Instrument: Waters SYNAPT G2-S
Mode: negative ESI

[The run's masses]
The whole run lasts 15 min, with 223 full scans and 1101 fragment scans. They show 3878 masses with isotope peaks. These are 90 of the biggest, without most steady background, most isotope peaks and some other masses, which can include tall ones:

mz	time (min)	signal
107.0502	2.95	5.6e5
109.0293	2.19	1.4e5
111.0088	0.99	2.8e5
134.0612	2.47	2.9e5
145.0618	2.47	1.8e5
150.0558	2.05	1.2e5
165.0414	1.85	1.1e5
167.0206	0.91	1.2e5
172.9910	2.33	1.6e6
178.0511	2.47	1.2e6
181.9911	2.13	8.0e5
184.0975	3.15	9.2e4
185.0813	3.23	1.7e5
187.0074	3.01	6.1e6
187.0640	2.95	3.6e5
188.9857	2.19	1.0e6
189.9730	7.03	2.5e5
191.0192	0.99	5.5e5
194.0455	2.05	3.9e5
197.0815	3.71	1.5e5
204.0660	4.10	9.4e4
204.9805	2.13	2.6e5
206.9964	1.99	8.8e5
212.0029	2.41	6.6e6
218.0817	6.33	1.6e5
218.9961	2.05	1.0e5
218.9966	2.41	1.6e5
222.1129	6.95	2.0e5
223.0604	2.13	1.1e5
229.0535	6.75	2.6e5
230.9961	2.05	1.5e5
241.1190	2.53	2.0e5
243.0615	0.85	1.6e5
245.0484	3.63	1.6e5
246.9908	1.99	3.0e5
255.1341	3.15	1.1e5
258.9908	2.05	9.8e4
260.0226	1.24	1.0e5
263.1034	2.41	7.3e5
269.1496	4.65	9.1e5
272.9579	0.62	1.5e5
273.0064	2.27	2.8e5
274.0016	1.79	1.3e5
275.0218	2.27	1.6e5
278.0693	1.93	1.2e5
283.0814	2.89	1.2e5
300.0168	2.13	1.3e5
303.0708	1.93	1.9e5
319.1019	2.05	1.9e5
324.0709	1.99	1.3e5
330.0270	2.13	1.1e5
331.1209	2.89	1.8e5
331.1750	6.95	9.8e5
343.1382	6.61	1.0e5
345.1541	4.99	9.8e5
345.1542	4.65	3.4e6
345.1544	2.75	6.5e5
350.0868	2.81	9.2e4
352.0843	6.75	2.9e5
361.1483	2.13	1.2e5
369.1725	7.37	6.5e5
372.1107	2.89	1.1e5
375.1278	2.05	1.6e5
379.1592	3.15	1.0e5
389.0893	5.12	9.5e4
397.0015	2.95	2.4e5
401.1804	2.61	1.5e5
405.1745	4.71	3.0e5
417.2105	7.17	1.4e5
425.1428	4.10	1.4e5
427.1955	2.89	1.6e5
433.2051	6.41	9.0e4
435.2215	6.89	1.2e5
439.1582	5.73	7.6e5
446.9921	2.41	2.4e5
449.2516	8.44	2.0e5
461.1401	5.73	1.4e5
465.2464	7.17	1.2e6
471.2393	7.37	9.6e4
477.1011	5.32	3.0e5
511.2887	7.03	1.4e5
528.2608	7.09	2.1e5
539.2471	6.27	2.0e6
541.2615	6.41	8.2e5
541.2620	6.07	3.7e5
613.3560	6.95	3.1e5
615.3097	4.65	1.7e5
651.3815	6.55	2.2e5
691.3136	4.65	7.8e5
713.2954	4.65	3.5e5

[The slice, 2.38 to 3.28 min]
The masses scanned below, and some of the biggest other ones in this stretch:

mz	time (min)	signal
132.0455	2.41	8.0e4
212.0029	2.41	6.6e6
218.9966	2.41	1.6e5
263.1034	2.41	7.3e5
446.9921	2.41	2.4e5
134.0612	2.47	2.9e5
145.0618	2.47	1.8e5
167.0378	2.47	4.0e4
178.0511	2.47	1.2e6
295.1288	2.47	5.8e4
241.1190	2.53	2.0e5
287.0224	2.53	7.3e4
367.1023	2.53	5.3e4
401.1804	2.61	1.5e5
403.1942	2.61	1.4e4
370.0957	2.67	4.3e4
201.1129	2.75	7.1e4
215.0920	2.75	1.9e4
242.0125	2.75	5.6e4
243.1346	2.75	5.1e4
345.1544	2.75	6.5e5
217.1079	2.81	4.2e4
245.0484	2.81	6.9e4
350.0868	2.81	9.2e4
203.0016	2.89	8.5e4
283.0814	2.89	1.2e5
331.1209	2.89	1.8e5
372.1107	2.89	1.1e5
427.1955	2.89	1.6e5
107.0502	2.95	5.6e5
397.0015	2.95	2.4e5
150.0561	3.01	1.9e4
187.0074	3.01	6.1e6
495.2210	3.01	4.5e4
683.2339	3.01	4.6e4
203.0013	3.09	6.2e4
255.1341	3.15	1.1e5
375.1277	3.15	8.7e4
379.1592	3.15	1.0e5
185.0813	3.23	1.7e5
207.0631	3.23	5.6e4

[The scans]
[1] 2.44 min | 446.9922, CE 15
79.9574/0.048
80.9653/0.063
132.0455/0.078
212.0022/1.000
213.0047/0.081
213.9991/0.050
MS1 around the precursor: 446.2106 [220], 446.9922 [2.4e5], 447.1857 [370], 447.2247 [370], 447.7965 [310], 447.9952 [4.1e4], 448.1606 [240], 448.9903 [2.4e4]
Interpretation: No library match. Ranked ion formulas (unconfirmed): C13H11N4O10S2-, score 0.14.

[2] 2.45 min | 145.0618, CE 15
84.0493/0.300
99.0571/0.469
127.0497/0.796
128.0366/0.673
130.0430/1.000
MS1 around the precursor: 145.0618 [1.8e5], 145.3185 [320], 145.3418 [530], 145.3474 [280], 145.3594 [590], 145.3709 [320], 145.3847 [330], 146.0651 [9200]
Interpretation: Ion formula C5H9N2O3-; adduct and structure open.

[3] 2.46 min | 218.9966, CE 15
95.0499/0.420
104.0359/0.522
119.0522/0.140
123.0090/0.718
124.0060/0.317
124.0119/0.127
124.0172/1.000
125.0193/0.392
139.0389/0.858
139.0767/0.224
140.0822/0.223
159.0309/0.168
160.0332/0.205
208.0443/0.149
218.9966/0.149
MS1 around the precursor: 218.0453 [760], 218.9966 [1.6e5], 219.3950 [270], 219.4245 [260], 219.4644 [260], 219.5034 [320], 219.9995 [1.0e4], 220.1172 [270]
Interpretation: Best ion formula, uncertain: C7H7O6S-.
Peak formulas, by exact mass:
218.9966: precursor
159.0309: C6H7O5- loss of COS
139.0389: C7H7O3- loss of SO3
95.0499: C6H7O-
Structure candidates for C7H8O6S [M-H]-, most likely first:
2-methylpyrogallol sulfate, COc1c(O)cccc1OS(=O)(=O)O (17%)
Methylpyrogallol sulfate 2, COc1cccc(OS(=O)(=O)O)c1O (14%)
2,5-dihydroxy-3-methoxybenzenesulfonic acid, COc1cc(O)cc(S(=O)(=O)O)c1O (5%)
something else (64%)

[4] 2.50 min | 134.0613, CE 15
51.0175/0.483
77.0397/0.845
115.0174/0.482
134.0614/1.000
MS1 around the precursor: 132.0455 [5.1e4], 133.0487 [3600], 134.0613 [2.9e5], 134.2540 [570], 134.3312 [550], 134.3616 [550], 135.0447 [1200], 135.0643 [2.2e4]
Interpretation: Ion formula C8H8NO-; adduct and structure open. Possibly formed in the source.

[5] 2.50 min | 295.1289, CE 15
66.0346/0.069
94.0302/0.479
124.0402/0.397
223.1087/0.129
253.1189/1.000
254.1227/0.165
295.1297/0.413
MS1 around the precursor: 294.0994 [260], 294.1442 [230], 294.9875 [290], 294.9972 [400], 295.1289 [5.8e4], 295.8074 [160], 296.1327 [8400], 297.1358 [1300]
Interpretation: C14H19N2O5-; most likely C14H20N2O5 as [M-H]-. No structure assigned. Likely class: Carboxylic acids and derivatives.
Peak formulas, by exact mass:
295.1297: precursor
253.1189: C12H17N2O4- loss of C2H2O
223.1087: C11H15N2O3- loss of C3H4O2
124.0402: C6H6NO2-
94.0302: C5H4NO-
66.0346: C4H4N-
Structure candidates for C14H20N2O5 [M-H]-, most likely first:
CC(=O)NC(CCCCn1c(C=O)ccc1CO)C(=O)O (in silico) (19%)
something else (81%)

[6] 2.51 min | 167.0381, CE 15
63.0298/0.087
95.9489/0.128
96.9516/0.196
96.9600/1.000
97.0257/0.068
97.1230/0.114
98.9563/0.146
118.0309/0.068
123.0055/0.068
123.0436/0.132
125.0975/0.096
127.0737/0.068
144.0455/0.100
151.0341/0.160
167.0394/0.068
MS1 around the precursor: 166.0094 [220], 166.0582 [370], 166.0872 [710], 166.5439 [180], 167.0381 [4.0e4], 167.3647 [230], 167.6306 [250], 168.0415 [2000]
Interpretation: Best ion formula, uncertain: C5H11O4S-.
Peak formulas, by exact mass:
167.0394: precursor
96.9600: HO4S- loss of C5H10

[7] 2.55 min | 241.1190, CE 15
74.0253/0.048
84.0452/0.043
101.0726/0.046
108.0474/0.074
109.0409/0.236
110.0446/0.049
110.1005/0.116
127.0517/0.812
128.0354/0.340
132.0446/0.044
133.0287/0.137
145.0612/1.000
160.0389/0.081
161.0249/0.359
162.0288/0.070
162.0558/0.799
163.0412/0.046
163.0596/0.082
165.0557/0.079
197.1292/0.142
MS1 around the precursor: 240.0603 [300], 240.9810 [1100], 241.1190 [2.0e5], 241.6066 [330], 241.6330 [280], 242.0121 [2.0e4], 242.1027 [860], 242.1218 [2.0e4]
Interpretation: C11H17N2O4-; most likely C11H18N2O4 as [M-H]-. No structure assigned. Likely class: Carboxylic acids and derivatives.
Peak formulas, by exact mass:
197.1292: C10H17N2O2- loss of CO2
165.0557: C9H9O3- loss of C2H8N2O
163.0412: C9H7O3-
162.0558: C9H8NO2-
160.0389: C9H6NO2-
145.0612: C5H9N2O3- loss of C6H8O
133.0287: C8H5O2-
132.0446: C8H6NO-
128.0354: C5H6NO3-
127.0517: C5H7N2O2-
109.0409: C5H5N2O-
101.0726: C4H9N2O-
84.0452: C4H6NO-
74.0253: C2H4NO2-
Structure candidates for C11H18N2O4 [M-H]-, most likely first:
CCC=CCC(=O)NC(CCC(N)=O)C(=O)O (in silico) (12%)
something else (88%)

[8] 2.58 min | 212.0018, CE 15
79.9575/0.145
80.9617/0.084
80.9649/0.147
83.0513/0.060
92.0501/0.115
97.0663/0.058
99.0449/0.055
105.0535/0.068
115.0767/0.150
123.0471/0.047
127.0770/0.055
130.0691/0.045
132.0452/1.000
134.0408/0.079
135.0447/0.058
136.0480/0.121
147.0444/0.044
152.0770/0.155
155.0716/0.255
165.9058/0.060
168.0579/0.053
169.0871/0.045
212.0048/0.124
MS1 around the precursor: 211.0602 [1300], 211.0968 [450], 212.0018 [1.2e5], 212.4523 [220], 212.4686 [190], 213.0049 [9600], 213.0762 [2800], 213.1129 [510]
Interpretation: Tentatively Indoxyl sulfate, O=S(=O)(O)Oc1c[nH]c2ccccc12 (C8H7NO4S, [M-H]-). Likely class: Organic sulfuric acids and derivatives.
Peak formulas, by exact mass:
132.0452: C8H6NO- loss of SO3
92.0501: C6H6N-
80.9649: HO3S-
Structure candidates for C8H7NO4S [M-H]-, most likely first:
Indoxyl sulfate, O=S(=O)(O)Oc1c[nH]c2ccccc12 (57%)
something else (43%)

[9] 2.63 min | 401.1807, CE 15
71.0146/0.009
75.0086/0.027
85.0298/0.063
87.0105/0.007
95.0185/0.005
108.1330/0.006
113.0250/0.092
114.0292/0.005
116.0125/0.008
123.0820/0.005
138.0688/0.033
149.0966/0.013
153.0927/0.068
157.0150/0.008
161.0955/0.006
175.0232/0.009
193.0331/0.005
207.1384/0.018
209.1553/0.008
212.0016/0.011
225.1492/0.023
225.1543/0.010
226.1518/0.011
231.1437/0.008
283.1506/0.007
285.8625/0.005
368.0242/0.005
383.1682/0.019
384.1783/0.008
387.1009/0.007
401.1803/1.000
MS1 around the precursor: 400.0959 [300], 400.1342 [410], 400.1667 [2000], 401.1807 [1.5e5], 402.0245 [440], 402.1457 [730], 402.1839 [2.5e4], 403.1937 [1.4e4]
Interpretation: C19H29O9-; most likely C19H30O9 as [M-H]-. No structure assigned.
Peak formulas, by exact mass:
401.1803: precursor
383.1682: C19H27O8- loss of H2O
225.1492: C13H21O3-
209.1553: C13H21O2-
207.1384: C13H19O2-
175.0232: C6H7O6-
157.0150: C6H5O5-
153.0927: C9H13O2-
149.0966: C10H13O-
123.0820: C8H11O-
113.0250: C5H5O3-
85.0298: C4H5O2-
75.0086: C2H3O3-
71.0146: C3H3O2-

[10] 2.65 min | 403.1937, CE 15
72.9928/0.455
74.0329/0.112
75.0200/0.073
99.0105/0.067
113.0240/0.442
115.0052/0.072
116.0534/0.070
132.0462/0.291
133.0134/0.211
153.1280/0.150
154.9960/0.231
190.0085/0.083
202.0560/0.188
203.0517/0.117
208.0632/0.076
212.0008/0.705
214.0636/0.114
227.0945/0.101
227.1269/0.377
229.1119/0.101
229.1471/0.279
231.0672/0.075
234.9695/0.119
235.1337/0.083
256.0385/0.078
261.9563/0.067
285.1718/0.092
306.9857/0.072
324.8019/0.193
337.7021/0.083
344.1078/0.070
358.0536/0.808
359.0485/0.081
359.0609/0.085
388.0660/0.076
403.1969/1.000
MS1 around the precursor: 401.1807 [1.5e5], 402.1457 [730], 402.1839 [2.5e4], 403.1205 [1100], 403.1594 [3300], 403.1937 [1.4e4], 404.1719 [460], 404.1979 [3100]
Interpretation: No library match. No formula scored well.

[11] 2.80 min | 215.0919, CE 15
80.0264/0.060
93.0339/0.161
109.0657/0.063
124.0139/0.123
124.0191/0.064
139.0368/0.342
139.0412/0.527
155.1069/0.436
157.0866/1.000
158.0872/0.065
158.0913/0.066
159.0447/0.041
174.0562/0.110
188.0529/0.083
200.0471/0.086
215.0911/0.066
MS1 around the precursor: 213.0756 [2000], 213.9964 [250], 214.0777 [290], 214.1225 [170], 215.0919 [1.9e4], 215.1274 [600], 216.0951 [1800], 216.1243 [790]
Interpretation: Best ion formula, uncertain: C10H15O5-.
Peak formulas, by exact mass:
215.0911: precursor
157.0866: C8H13O3- loss of C2H2O2
139.0412: C7H7O3- loss of C3H8O2
109.0657: C7H9O-
93.0339: C6H5O-

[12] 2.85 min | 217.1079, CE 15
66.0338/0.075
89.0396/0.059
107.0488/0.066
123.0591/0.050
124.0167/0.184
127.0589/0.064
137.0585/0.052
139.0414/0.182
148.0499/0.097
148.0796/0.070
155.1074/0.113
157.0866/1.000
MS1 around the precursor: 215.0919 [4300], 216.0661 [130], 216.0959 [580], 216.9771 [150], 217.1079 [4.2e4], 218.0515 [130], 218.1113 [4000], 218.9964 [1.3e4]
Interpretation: Ion formula C10H17O5-; adduct and structure open.
Peak formulas, by exact mass:
157.0866: C8H13O3- loss of C2H4O2
155.1074: C9H15O2- loss of CH2O3
107.0488: C7H7O-
89.0396: C7H5-

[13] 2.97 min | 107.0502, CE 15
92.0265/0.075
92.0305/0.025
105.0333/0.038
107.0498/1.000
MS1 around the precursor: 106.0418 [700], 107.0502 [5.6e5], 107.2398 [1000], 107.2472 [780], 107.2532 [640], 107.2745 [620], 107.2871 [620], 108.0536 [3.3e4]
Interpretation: Ion formula C7H7O-; adduct and structure open.

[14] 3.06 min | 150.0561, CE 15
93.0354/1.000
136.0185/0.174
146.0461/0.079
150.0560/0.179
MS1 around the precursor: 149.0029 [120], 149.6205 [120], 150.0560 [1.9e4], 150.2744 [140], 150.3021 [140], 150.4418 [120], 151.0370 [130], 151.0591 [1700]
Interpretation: C8H8NO2-; most likely C8H9NO2 as [M-H]-. No structure assigned.
Peak formulas, by exact mass:
150.0560: precursor
93.0354: C6H5O- loss of C2H3NO

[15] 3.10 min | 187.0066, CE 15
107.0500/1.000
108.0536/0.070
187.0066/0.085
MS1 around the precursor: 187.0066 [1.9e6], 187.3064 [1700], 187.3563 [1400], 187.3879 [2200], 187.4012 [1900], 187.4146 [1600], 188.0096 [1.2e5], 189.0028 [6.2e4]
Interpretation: Ion formula C7H7O4S-; adduct and structure open. Likely class: Organic sulfuric acids and derivatives.
Peak formulas, by exact mass:
187.0066: precursor
107.0500: C7H7O- loss of SO3

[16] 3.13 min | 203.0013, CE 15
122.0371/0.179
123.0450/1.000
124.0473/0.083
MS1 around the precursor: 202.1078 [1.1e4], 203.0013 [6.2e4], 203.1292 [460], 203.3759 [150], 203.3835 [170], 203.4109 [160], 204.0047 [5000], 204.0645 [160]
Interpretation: C7H7O5S-; most likely C7H8O5S as [M-H]-. No structure assigned. Likely class: Organic sulfuric acids and derivatives.
Peak formulas, by exact mass:
123.0450: C7H7O2- loss of SO3
Structure candidates for C7H8O5S [M-H]-, most likely first:
2-Methoxyphenol sulfate, COc1ccccc1OS(=O)(=O)O (26%)
3-Methoxyphenol sulfate, COc1cccc(OS(=O)(=O)O)c1 (7%)
something else (67%)

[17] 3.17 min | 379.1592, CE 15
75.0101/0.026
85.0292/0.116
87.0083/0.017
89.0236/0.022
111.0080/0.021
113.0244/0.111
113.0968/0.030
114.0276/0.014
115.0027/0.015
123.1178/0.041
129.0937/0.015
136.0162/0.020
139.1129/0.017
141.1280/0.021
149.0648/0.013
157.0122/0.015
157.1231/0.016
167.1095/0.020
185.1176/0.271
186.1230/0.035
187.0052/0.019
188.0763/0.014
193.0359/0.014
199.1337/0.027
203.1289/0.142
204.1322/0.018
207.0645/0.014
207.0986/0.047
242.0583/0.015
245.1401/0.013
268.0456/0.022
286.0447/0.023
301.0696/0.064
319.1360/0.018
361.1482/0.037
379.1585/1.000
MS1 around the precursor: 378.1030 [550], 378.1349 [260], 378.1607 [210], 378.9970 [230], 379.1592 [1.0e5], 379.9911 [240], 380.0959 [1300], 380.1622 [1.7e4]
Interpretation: C16H27O10-; most likely C16H28O10 as [M-H]-. No structure assigned.
Peak formulas, by exact mass:
379.1585: precursor
361.1482: C16H25O9- loss of H2O
245.1401: C12H21O5-
207.0645: C11H11O4-
203.1289: C10H19O4-
199.1337: C11H19O3-
193.0359: C6H9O7-
185.1176: C10H17O3-
157.1231: C9H17O2-
141.1280: C9H17O-
139.1129: C9H15O-
123.1178: C9H15-
115.0027: C4H3O4-
113.0968: C7H13O-
113.0244: C5H5O3-
111.0080: C5H3O3-
89.0236: C3H5O3-
87.0083: C3H3O3-
85.0292: C4H5O2-
75.0101: C2H3O3-

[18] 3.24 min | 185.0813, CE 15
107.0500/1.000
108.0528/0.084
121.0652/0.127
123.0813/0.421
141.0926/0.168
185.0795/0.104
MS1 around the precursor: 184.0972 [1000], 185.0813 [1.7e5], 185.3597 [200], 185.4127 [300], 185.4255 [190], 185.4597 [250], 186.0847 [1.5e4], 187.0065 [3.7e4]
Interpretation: C9H13O4-; most likely C9H14O4 as [M-H]-. No structure assigned.
Peak formulas, by exact mass:
185.0795: precursor
141.0926: C8H13O2- loss of CO2
123.0813: C8H11O- loss of CH2O3
121.0652: C8H9O- loss of CH2O2 + H2O
107.0500: C7H7O- loss of C2H6O3
Structure candidates for C9H14O4 [M-H]-, most likely first:
1,1-Cyclopentanediacetic acid, O=C(O)CC1(CC(=O)O)CCCC1 (6%)
2-[3-(carboxymethyl)cyclopentyl]acetic acid, O=C(O)CC1CCC(CC(=O)O)C1 (4%)
something else (90%)

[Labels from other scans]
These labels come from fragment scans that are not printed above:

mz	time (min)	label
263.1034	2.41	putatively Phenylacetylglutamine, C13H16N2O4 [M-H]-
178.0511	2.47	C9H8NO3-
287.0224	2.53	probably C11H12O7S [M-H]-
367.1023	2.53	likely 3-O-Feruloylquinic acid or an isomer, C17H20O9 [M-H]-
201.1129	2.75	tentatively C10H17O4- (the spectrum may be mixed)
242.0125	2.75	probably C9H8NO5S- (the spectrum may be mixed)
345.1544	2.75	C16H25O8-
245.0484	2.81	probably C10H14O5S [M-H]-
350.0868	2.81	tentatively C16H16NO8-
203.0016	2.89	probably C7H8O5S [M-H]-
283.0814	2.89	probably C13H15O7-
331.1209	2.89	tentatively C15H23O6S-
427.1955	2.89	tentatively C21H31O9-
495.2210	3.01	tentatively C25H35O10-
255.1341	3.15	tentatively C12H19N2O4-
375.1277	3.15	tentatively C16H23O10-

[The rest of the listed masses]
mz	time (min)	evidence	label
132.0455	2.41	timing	probably an in-source fragment of the molecule that gives 212.0029 (tentatively Indoxyl sulfate)
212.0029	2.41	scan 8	tentatively Indoxyl sulfate, C8H7NO4S [M-H]-
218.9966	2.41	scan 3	tentatively C7H7O6S-
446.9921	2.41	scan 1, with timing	probably [2M+Na-2H]- of the molecule that gives 212.0029 (tentatively Indoxyl sulfate)
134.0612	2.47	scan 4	probably C8H8NO-
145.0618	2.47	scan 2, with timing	C5H9N2O3-, probably an in-source fragment of the molecule that gives 241.1190 (C11H18N2O4)
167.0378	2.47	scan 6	tentatively C5H11O4S-
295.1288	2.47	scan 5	probably C14H20N2O5 [M-H]-
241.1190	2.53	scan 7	probably C11H18N2O4 [M-H]-
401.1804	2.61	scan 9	probably C19H30O9 [M-H]-
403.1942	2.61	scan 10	not assigned
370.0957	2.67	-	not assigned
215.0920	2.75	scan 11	tentatively C10H15O5-
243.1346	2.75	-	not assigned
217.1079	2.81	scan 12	C10H17O5-
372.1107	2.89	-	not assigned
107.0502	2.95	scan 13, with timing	C7H7O-, probably an in-source fragment of the molecule that gives 187.0074 (C7H7O4S-)
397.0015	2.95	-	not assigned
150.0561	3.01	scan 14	probably C8H9NO2 [M-H]-
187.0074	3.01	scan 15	C7H7O4S-
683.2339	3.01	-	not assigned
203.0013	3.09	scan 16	probably C7H8O5S [M-H]-
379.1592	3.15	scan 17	probably C16H28O10 [M-H]-
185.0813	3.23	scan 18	probably C9H14O4 [M-H]-
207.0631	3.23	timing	probably [M+Na-2H]- of the molecule that gives 185.0813 (C9H14O4)

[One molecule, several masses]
- At 2.41 min, 3 masses probably come from one molecule, tentatively Indoxyl sulfate (C8H7NO4S): 212.0029 [M-H]-, 446.9921 [2M+Na-2H]- and 132.0455 fragment.
- At 2.53 min, 2 masses probably come from one molecule, C11H18N2O4: 241.1190 [M-H]- and 145.0618 fragment.
- At 3.23 min, 2 masses probably come from one molecule, C9H14O4: 185.0813 [M-H]- and 207.0631 [M+Na-2H]-.